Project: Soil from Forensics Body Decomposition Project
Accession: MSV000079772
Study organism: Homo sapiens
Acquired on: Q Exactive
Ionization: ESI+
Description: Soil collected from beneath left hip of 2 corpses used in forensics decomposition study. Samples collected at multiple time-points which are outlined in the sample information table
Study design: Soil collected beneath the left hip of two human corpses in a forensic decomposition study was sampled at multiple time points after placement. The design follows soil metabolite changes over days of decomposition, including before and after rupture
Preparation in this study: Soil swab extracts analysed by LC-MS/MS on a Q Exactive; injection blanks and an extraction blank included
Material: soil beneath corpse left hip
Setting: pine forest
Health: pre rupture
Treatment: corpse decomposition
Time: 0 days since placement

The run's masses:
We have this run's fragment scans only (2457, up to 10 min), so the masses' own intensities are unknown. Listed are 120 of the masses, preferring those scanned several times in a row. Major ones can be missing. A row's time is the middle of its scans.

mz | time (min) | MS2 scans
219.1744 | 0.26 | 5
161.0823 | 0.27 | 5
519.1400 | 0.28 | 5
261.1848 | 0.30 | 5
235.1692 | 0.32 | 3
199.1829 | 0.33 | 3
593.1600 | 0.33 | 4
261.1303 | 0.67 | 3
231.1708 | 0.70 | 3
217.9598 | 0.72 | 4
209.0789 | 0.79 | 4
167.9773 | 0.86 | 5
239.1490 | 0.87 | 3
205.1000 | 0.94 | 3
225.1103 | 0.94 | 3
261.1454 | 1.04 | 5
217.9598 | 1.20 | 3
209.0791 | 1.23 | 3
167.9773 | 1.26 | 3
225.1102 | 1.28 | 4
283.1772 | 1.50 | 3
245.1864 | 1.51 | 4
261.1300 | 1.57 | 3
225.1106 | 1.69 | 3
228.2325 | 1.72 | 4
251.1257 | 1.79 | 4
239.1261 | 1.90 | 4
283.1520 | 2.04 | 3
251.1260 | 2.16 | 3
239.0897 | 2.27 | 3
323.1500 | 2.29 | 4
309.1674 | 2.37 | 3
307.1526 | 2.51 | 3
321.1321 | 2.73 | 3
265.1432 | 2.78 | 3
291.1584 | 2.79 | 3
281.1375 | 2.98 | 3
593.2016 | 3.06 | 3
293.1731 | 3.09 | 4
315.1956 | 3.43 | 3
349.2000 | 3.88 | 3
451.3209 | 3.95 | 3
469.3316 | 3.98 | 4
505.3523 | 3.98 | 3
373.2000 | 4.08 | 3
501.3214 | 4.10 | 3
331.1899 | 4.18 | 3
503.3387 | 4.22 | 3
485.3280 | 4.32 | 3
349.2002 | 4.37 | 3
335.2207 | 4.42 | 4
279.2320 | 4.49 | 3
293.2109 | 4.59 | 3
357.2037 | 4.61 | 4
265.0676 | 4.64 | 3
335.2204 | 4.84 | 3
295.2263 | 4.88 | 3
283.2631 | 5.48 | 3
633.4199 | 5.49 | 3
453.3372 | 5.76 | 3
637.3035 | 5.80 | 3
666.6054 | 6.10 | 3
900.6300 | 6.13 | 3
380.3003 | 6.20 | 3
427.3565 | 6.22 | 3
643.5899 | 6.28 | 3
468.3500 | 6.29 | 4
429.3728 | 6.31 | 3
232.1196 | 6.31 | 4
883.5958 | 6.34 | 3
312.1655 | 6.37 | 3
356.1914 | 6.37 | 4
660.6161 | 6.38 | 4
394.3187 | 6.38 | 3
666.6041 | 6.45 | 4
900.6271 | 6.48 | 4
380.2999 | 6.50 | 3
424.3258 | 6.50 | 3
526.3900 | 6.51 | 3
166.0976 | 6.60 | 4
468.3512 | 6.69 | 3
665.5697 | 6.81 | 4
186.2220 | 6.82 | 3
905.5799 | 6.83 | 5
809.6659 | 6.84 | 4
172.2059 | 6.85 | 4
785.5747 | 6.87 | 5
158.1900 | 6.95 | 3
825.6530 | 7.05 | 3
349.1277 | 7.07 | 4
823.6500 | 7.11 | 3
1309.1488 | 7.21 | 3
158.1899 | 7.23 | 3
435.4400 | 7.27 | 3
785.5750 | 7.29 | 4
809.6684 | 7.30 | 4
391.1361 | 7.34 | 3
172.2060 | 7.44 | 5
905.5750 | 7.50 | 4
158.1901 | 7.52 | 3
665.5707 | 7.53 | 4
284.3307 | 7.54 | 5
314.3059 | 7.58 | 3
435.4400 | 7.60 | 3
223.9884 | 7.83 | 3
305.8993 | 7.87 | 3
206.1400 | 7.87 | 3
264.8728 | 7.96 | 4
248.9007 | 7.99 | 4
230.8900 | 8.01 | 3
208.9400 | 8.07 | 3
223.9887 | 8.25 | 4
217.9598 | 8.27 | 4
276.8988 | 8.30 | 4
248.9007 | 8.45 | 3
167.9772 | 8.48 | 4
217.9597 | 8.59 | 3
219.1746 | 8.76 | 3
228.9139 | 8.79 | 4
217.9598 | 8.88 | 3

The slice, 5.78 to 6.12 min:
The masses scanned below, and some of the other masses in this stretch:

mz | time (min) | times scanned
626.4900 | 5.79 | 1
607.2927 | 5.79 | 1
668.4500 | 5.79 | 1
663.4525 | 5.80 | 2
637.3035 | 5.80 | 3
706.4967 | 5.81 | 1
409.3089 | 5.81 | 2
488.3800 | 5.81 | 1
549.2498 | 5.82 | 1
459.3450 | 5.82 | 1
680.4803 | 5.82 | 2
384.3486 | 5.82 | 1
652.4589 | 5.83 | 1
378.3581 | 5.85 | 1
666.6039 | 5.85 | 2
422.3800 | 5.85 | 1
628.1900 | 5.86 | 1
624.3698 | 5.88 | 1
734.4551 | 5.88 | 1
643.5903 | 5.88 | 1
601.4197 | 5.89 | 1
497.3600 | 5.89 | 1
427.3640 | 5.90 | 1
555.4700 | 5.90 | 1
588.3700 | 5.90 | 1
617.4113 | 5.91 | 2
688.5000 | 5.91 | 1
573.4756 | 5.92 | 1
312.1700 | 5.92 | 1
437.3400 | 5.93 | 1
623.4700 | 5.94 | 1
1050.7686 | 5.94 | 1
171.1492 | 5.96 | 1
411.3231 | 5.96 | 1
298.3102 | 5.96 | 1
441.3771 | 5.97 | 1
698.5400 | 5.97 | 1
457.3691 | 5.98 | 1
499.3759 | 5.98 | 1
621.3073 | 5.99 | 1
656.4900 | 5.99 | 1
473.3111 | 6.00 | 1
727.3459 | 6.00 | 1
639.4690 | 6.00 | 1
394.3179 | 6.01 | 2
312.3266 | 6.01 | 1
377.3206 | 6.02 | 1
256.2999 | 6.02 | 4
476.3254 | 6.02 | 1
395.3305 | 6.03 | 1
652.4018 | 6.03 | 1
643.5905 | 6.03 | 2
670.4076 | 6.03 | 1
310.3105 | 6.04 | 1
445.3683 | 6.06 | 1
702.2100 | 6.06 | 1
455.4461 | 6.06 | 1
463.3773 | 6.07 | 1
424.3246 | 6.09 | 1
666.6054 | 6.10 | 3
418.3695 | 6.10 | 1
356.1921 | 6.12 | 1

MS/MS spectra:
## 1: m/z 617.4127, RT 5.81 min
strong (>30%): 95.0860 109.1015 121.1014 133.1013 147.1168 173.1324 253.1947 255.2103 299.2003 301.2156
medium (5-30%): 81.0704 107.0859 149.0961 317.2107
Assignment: Low-mass fragments fit 173.1324 C13H17+, 147.1168 C11H15+, 109.1015 C8H13+, 107.0859 C8H11+, 95.0860 C7H11+, 81.0704 C6H9+.

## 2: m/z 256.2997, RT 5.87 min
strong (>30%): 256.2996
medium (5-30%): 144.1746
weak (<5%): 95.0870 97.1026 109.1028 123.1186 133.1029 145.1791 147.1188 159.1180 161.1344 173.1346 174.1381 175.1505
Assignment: Ion formula C17H38N+; adduct and structure open. This scan alone may not settle the call.

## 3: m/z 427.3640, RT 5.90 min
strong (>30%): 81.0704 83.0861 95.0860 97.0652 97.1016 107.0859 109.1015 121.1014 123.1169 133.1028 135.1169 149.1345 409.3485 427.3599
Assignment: Low-mass fragments fit 135.1169 C10H15+, 123.1169 C9H15+, 109.1015 C8H13+, 107.0859 C8H11+, 97.1016 C7H13+, 95.0860 C7H11+, 83.0861 C6H11+, 81.0704 C6H9+.

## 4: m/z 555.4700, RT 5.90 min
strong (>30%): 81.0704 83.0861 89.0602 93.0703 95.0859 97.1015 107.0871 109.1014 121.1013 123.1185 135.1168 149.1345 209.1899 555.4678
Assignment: Low-mass fragments fit 135.1168 C10H15+, 109.1014 C8H13+, 97.1015 C7H13+, 95.0859 C7H11+, 93.0703 C7H9+, 89.0602 C4H9O2+, 83.0861 C6H11+, 81.0704 C6H9+. Commonly read as 89.0602 (polyethylene glycol unit), though other structures fit.

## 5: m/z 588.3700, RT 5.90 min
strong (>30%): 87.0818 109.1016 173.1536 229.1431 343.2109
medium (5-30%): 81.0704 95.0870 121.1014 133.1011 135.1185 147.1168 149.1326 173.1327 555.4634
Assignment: Low-mass fragments fit 173.1327 C13H17+, 149.1326 C11H17+, 147.1168 C11H15+, 109.1016 C8H13+, 81.0704 C6H9+.

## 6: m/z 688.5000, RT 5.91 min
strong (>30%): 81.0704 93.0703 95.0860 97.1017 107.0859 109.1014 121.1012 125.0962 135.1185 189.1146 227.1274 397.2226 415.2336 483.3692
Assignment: Ion formula C37H70NO10+; adduct and structure open. Class: Glycerolipids. This scan alone may not settle the call.
Peak formulas, by exact mass: 81.0704: C6H9+ | 93.0703: C7H9+ | 95.0860: C7H11+ | 97.1017: C7H13+ | 107.0859: C8H11+ | 109.1014: C8H13+ | 125.0962: C8H13O+ | 189.1146: C12H15NO+• | 227.1274: C12H19O4+ | 415.2336: C21H35O8+ | 483.3692: C28H51O6+

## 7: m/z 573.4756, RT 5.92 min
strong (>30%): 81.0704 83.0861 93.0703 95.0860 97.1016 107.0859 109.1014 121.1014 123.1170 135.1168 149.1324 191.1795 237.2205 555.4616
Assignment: Ranked ion formulas (unconfirmed): C33H65O7+, score 0.66. Top candidate: [M+H]+ of C33H64O7. Assuming C33H65O7+: fragment formulas: 555.4616 C33H63O6+, 237.2205 C16H29O+, 191.1795 C14H23+, 149.1324 C11H17+, 135.1168 C10H15+, 123.1170 C9H15+, 109.1014 C8H13+, 107.0859 C8H11+, 97.1016 C7H13+, 95.0860 C7H11+, 93.0703 C7H9+, 83.0861 C6H11+, 81.0704 C6H9+.

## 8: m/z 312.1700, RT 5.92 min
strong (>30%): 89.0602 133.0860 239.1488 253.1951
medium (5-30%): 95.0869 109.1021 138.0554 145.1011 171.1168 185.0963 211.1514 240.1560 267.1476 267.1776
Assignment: Neutral losses: CH3NO to 267.1476. Low-mass fragments fit 171.1168 C13H15+, 145.1011 C11H13+, 109.1021 C8H13+, 89.0602 C4H9O2+. Commonly read as 89.0602 (polyethylene glycol unit), though other structures fit.

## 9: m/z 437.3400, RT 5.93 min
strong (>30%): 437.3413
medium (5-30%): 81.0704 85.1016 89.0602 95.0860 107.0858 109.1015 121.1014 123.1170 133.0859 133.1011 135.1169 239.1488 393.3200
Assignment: Ion formula C30H45O2+; adduct and structure open. This scan alone may not settle the call.
Peak formulas, by exact mass: 81.0704: C6H9+ | 85.1016: C6H13+ | 95.0860: C7H11+ | 107.0858: C8H11+ | 109.1015: C8H13+ | 123.1170: C9H15+ | 135.1169: C10H15+ | 437.3413: C30H45O2+ (precursor)

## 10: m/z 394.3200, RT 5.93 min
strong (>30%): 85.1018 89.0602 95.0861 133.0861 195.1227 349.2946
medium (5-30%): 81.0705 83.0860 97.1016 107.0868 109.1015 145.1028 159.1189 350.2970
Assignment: Low-mass fragments fit 109.1015 C8H13+, 107.0868 C8H11+, 97.1016 C7H13+, 95.0861 C7H11+, 89.0602 C4H9O2+, 85.1018 C6H13+, 83.0860 C6H11+, 81.0705 C6H9+. Commonly read as 89.0602 (polyethylene glycol unit), though other structures fit.

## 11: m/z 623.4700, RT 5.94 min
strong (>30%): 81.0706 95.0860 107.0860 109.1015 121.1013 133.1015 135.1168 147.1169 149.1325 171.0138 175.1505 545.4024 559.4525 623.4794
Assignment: Neutral losses: CH2O2 + H2O to 559.4525. Low-mass fragments fit 149.1325 C11H17+, 147.1169 C11H15+, 135.1168 C10H15+, 109.1015 C8H13+, 107.0860 C8H11+, 95.0860 C7H11+, 81.0706 C6H9+.

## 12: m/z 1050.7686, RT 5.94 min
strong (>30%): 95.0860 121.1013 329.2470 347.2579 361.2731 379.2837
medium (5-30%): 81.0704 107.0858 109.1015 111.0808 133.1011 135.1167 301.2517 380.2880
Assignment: Low-mass fragments fit 135.1167 C10H15+, 109.1015 C8H13+, 107.0858 C8H11+, 95.0860 C7H11+, 81.0704 C6H9+.

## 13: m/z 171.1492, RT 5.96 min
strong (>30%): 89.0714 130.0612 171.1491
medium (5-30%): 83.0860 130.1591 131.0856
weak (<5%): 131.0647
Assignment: Likely formula C9H18N2O ([M+H]+, ion C9H19N2O+).

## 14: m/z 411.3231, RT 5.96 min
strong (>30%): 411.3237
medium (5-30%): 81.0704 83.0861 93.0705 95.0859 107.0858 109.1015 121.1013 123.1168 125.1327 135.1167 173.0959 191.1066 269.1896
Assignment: Tentative composition C28H43O2+. This scan alone may not settle the call.
Peak formulas, by exact mass: 81.0704: C6H9+ | 83.0861: C6H11+ | 93.0705: C7H9+ | 95.0859: C7H11+ | 107.0858: C8H11+ | 109.1015: C8H13+ | 123.1168: C9H15+ | 125.1327: C9H17+ | 135.1167: C10H15+ | 173.0959: C12H13O+ | 191.1066: C12H15O2+ | 269.1896: C19H25O+ | 411.3237: C28H43O2+ (precursor)
Ranked candidates for C28H42O2 [M+H]+: C=C(C=CC(C)C1CCC2C3C(=O)C=C4CC(O)CCC4(C)C3CCC12C)C(C)C (in silico): 0.08 | cyathisterone, CC(C)C(C)C=CC(C)C1CCC2C3=CC(=O)C4CC(=O)CCC4(C)C3CCC21C: 0.04 | other: 0.88

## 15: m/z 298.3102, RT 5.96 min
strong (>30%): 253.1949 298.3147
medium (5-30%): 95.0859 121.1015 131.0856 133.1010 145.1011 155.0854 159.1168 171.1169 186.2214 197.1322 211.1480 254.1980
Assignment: Low-mass fragments fit 95.0859 C7H11+.

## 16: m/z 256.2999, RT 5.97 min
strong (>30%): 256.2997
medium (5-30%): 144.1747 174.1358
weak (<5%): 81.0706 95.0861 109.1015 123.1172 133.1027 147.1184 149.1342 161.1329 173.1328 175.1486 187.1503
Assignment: Ion formula C17H38N+; adduct and structure open.

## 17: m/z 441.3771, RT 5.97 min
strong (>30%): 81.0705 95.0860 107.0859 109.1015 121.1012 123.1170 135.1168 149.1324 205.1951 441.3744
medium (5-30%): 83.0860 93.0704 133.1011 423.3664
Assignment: Likely formula C30H48O2 ([M+H]+, ion C30H49O2+).
Peak formulas, by exact mass: 81.0705: C6H9+ | 83.0860: C6H11+ | 93.0704: C7H9+ | 95.0860: C7H11+ | 107.0859: C8H11+ | 109.1015: C8H13+ | 123.1170: C9H15+ | 135.1168: C10H15+ | 149.1324: C11H17+ | 205.1951: C15H25+ | 441.3744: C30H49O2+ (precursor)
Ranked candidates for C30H48O2 [M+H]+: allobetulone, CC1(C)CCC23CCC4(C)C(CCC5C6(C)CCC(=O)C(C)(C)C6CCC54C)C2C1OC3: 0.08 | Canophyllal, CC1C(=O)CCC2C1(C)CCC1C2(C)CCC2(C)C3CC(C)(C)CCC3(C=O)CCC12C: 0.06 | other: 0.86

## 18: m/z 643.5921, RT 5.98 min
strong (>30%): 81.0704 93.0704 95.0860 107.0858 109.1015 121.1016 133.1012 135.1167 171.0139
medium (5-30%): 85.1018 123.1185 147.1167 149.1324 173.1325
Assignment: Low-mass fragments fit 173.1325 C13H17+, 149.1324 C11H17+, 147.1167 C11H15+, 135.1167 C10H15+, 109.1015 C8H13+, 107.0858 C8H11+, 95.0860 C7H11+, 93.0704 C7H9+, 85.1018 C6H13+, 81.0704 C6H9+.

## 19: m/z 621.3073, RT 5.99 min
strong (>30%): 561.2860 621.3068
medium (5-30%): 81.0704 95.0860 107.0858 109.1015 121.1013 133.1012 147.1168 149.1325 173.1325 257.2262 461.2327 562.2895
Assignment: Likely formula C37H40N4O5 ([M+H]+, ion C37H41N4O5+). This scan alone may not settle the call.
Peak formulas, by exact mass: 81.0704: C6H9+ | 95.0860: C7H11+ | 107.0858: C8H11+ | 109.1015: C8H13+ | 147.1168: C11H15+ | 149.1325: C11H17+ | 173.1325: C13H17+ | 257.2262: C19H29+ | 561.2860: C35H37N4O3+ | 621.3068: C37H41N4O5+ (precursor)

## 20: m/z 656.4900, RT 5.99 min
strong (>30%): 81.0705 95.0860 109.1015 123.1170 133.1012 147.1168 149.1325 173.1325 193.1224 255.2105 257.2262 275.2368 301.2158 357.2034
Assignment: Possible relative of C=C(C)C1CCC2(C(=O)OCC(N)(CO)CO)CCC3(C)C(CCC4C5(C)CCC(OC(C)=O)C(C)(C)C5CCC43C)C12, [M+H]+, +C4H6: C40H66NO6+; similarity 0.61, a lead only. Ranked ion formulas (unconfirmed): C40H66NO6+, score 0.36. Low-mass fragments fit 173.1325 C13H17+, 149.1325 C11H17+, 147.1168 C11H15+, 123.1170 C9H15+, 109.1015 C8H13+, 95.0860 C7H11+, 81.0705 C6H9+.

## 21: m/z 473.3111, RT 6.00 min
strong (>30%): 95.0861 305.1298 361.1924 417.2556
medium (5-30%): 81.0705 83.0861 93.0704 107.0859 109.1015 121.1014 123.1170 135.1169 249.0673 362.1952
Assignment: Low-mass fragments fit 135.1169 C10H15+, 123.1170 C9H15+, 109.1015 C8H13+, 107.0859 C8H11+, 95.0861 C7H11+, 93.0704 C7H9+, 83.0861 C6H11+, 81.0705 C6H9+.

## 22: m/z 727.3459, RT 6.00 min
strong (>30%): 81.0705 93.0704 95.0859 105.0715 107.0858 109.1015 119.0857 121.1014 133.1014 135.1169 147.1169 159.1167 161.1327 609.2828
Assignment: Low-mass fragments fit 161.1327 C12H17+, 159.1167 C12H15+, 147.1169 C11H15+, 135.1169 C10H15+, 119.0857 C9H11+, 109.1015 C8H13+, 107.0858 C8H11+, 95.0859 C7H11+, 93.0704 C7H9+, 81.0705 C6H9+.

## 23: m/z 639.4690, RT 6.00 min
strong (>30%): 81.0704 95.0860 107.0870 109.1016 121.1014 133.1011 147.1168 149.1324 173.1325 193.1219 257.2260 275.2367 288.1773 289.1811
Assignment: Low-mass fragments fit 173.1325 C13H17+, 149.1324 C11H17+, 147.1168 C11H15+, 109.1016 C8H13+, 95.0860 C7H11+, 81.0704 C6H9+.

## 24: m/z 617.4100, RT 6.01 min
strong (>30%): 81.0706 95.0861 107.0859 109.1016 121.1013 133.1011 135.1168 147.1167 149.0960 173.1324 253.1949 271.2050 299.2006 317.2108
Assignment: Low-mass fragments fit 173.1324 C13H17+, 147.1167 C11H15+, 135.1168 C10H15+, 109.1016 C8H13+, 107.0859 C8H11+, 95.0861 C7H11+, 81.0706 C6H9+.

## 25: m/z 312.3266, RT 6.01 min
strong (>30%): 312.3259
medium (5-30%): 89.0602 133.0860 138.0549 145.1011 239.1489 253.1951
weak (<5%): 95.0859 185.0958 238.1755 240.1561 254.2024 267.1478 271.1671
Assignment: Tentative composition C20H42NO+. This scan alone may not settle the call.

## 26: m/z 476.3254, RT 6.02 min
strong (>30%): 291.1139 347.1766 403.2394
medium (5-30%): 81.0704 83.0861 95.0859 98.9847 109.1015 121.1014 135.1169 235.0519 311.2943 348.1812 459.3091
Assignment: [M+NH4]+ of C30H38N2O2; a weak lead is Elacestrant, CCNCCc1ccc(CN(CC)c2cc(OC)ccc2C2CCc3cc(O)ccc3C2)cc1 or something close to it.
Peak formulas, by exact mass: 81.0704: C6H9+ | 83.0861: C6H11+ | 95.0859: C7H11+ | 109.1015: C8H13+ | 135.1169: C10H15+ | 291.1139: C18H15N2O2+ | 347.1766: C22H23N2O2+ | 403.2394: C26H31N2O2+
Ranked candidates for C30H38N2O2 [M+NH4]+: Elacestrant, CCNCCc1ccc(CN(CC)c2cc(OC)ccc2C2CCc3cc(O)ccc3C2)cc1: 0.36 | other: 0.64

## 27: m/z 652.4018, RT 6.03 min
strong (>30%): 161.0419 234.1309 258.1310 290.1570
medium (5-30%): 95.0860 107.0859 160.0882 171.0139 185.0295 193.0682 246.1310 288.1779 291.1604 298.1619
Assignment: Low-mass fragments fit 107.0859 C8H11+, 95.0860 C7H11+.

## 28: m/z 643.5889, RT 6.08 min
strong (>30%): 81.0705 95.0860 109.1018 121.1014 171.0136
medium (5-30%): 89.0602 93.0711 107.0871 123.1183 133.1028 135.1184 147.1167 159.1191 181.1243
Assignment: Low-mass fragments fit 147.1167 C11H15+, 109.1018 C8H13+, 95.0860 C7H11+, 93.0711 C7H9+, 89.0602 C4H9O2+, 81.0705 C6H9+. Commonly read as 89.0602 (polyethylene glycol unit), though other structures fit.

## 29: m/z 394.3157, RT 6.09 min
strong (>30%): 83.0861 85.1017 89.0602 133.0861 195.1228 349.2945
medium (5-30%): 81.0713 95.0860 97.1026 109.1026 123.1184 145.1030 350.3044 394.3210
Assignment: Likely formula C20H40O6 ([M+NH4]+, ion C20H44NO6+).
Peak formulas, by exact mass: 83.0861: C6H11+ | 85.1017: C6H13+ | 89.0602: C4H9O2+ | 95.0860: C7H11+ | 195.1228: C8H19O5+ | 349.2945: C19H41O5+ | 394.3210: C20H44NO6+ (precursor)

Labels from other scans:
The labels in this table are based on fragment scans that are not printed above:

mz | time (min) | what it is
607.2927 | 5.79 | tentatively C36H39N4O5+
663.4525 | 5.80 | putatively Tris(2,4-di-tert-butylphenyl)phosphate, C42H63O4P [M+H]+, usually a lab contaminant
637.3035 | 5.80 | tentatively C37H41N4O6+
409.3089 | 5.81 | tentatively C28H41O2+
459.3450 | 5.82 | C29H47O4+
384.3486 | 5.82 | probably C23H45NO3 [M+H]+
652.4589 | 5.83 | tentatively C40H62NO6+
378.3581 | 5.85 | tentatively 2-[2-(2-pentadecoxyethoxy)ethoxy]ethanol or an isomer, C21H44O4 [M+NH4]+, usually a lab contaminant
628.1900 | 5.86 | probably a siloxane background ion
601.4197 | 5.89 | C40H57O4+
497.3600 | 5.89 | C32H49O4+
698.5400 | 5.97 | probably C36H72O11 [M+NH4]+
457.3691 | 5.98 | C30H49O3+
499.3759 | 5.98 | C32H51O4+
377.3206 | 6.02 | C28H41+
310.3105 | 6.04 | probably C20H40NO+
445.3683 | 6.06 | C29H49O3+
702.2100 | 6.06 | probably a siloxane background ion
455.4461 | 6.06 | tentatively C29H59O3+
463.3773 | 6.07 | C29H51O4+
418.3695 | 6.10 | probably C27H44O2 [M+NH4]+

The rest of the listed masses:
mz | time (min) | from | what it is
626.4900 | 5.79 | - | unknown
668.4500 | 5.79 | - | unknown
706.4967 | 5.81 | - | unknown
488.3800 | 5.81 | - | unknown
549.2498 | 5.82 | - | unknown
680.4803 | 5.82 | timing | probably [M+NH4]+ of the molecule that gives 663.4525 (putatively Tris(2,4-di-tert-butylphenyl)phosphate), usually a lab contaminant
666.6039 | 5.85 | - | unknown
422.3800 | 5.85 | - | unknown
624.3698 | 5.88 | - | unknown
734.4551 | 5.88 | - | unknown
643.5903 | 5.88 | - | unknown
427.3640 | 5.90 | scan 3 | unknown
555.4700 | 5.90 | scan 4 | unknown
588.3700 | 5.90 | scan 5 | unknown
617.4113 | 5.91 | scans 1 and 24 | unknown
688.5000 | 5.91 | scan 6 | probably C37H70NO10+
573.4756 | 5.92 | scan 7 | unknown
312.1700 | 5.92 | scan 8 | unknown
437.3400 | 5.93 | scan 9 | probably C30H45O2+
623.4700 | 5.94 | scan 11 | unknown
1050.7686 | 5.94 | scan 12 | unknown
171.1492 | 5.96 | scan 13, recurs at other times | probably C9H18N2O [M+H]+ (perhaps background, or a peak's tail)
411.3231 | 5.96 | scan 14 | tentatively C28H43O2+
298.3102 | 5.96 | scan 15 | unknown
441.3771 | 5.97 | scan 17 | probably C30H48O2 [M+H]+
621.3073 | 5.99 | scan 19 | probably C37H40N4O5 [M+H]+
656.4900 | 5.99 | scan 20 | unknown
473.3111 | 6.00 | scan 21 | unknown
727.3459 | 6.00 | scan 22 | unknown
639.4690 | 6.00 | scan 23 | unknown
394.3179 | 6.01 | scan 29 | probably C20H40O6 [M+NH4]+
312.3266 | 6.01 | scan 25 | tentatively C20H42NO+
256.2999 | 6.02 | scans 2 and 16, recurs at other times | probably C17H38N+ (perhaps background, or a peak's tail)
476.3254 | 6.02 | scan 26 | tentatively Elacestrant or an isomer, C30H38N2O2 [M+NH4]+
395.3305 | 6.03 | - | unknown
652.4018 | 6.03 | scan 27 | unknown
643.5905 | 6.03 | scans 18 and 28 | unknown
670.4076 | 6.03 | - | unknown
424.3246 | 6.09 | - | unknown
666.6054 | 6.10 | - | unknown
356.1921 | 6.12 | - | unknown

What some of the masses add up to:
- At 5.80 min, 2 masses probably come from one molecule, putatively Tris(2,4-di-tert-butylphenyl)phosphate (C42H63O4P), usually a lab contaminant: 663.4525 [M+H]+ and 680.4803 [M+NH4]+.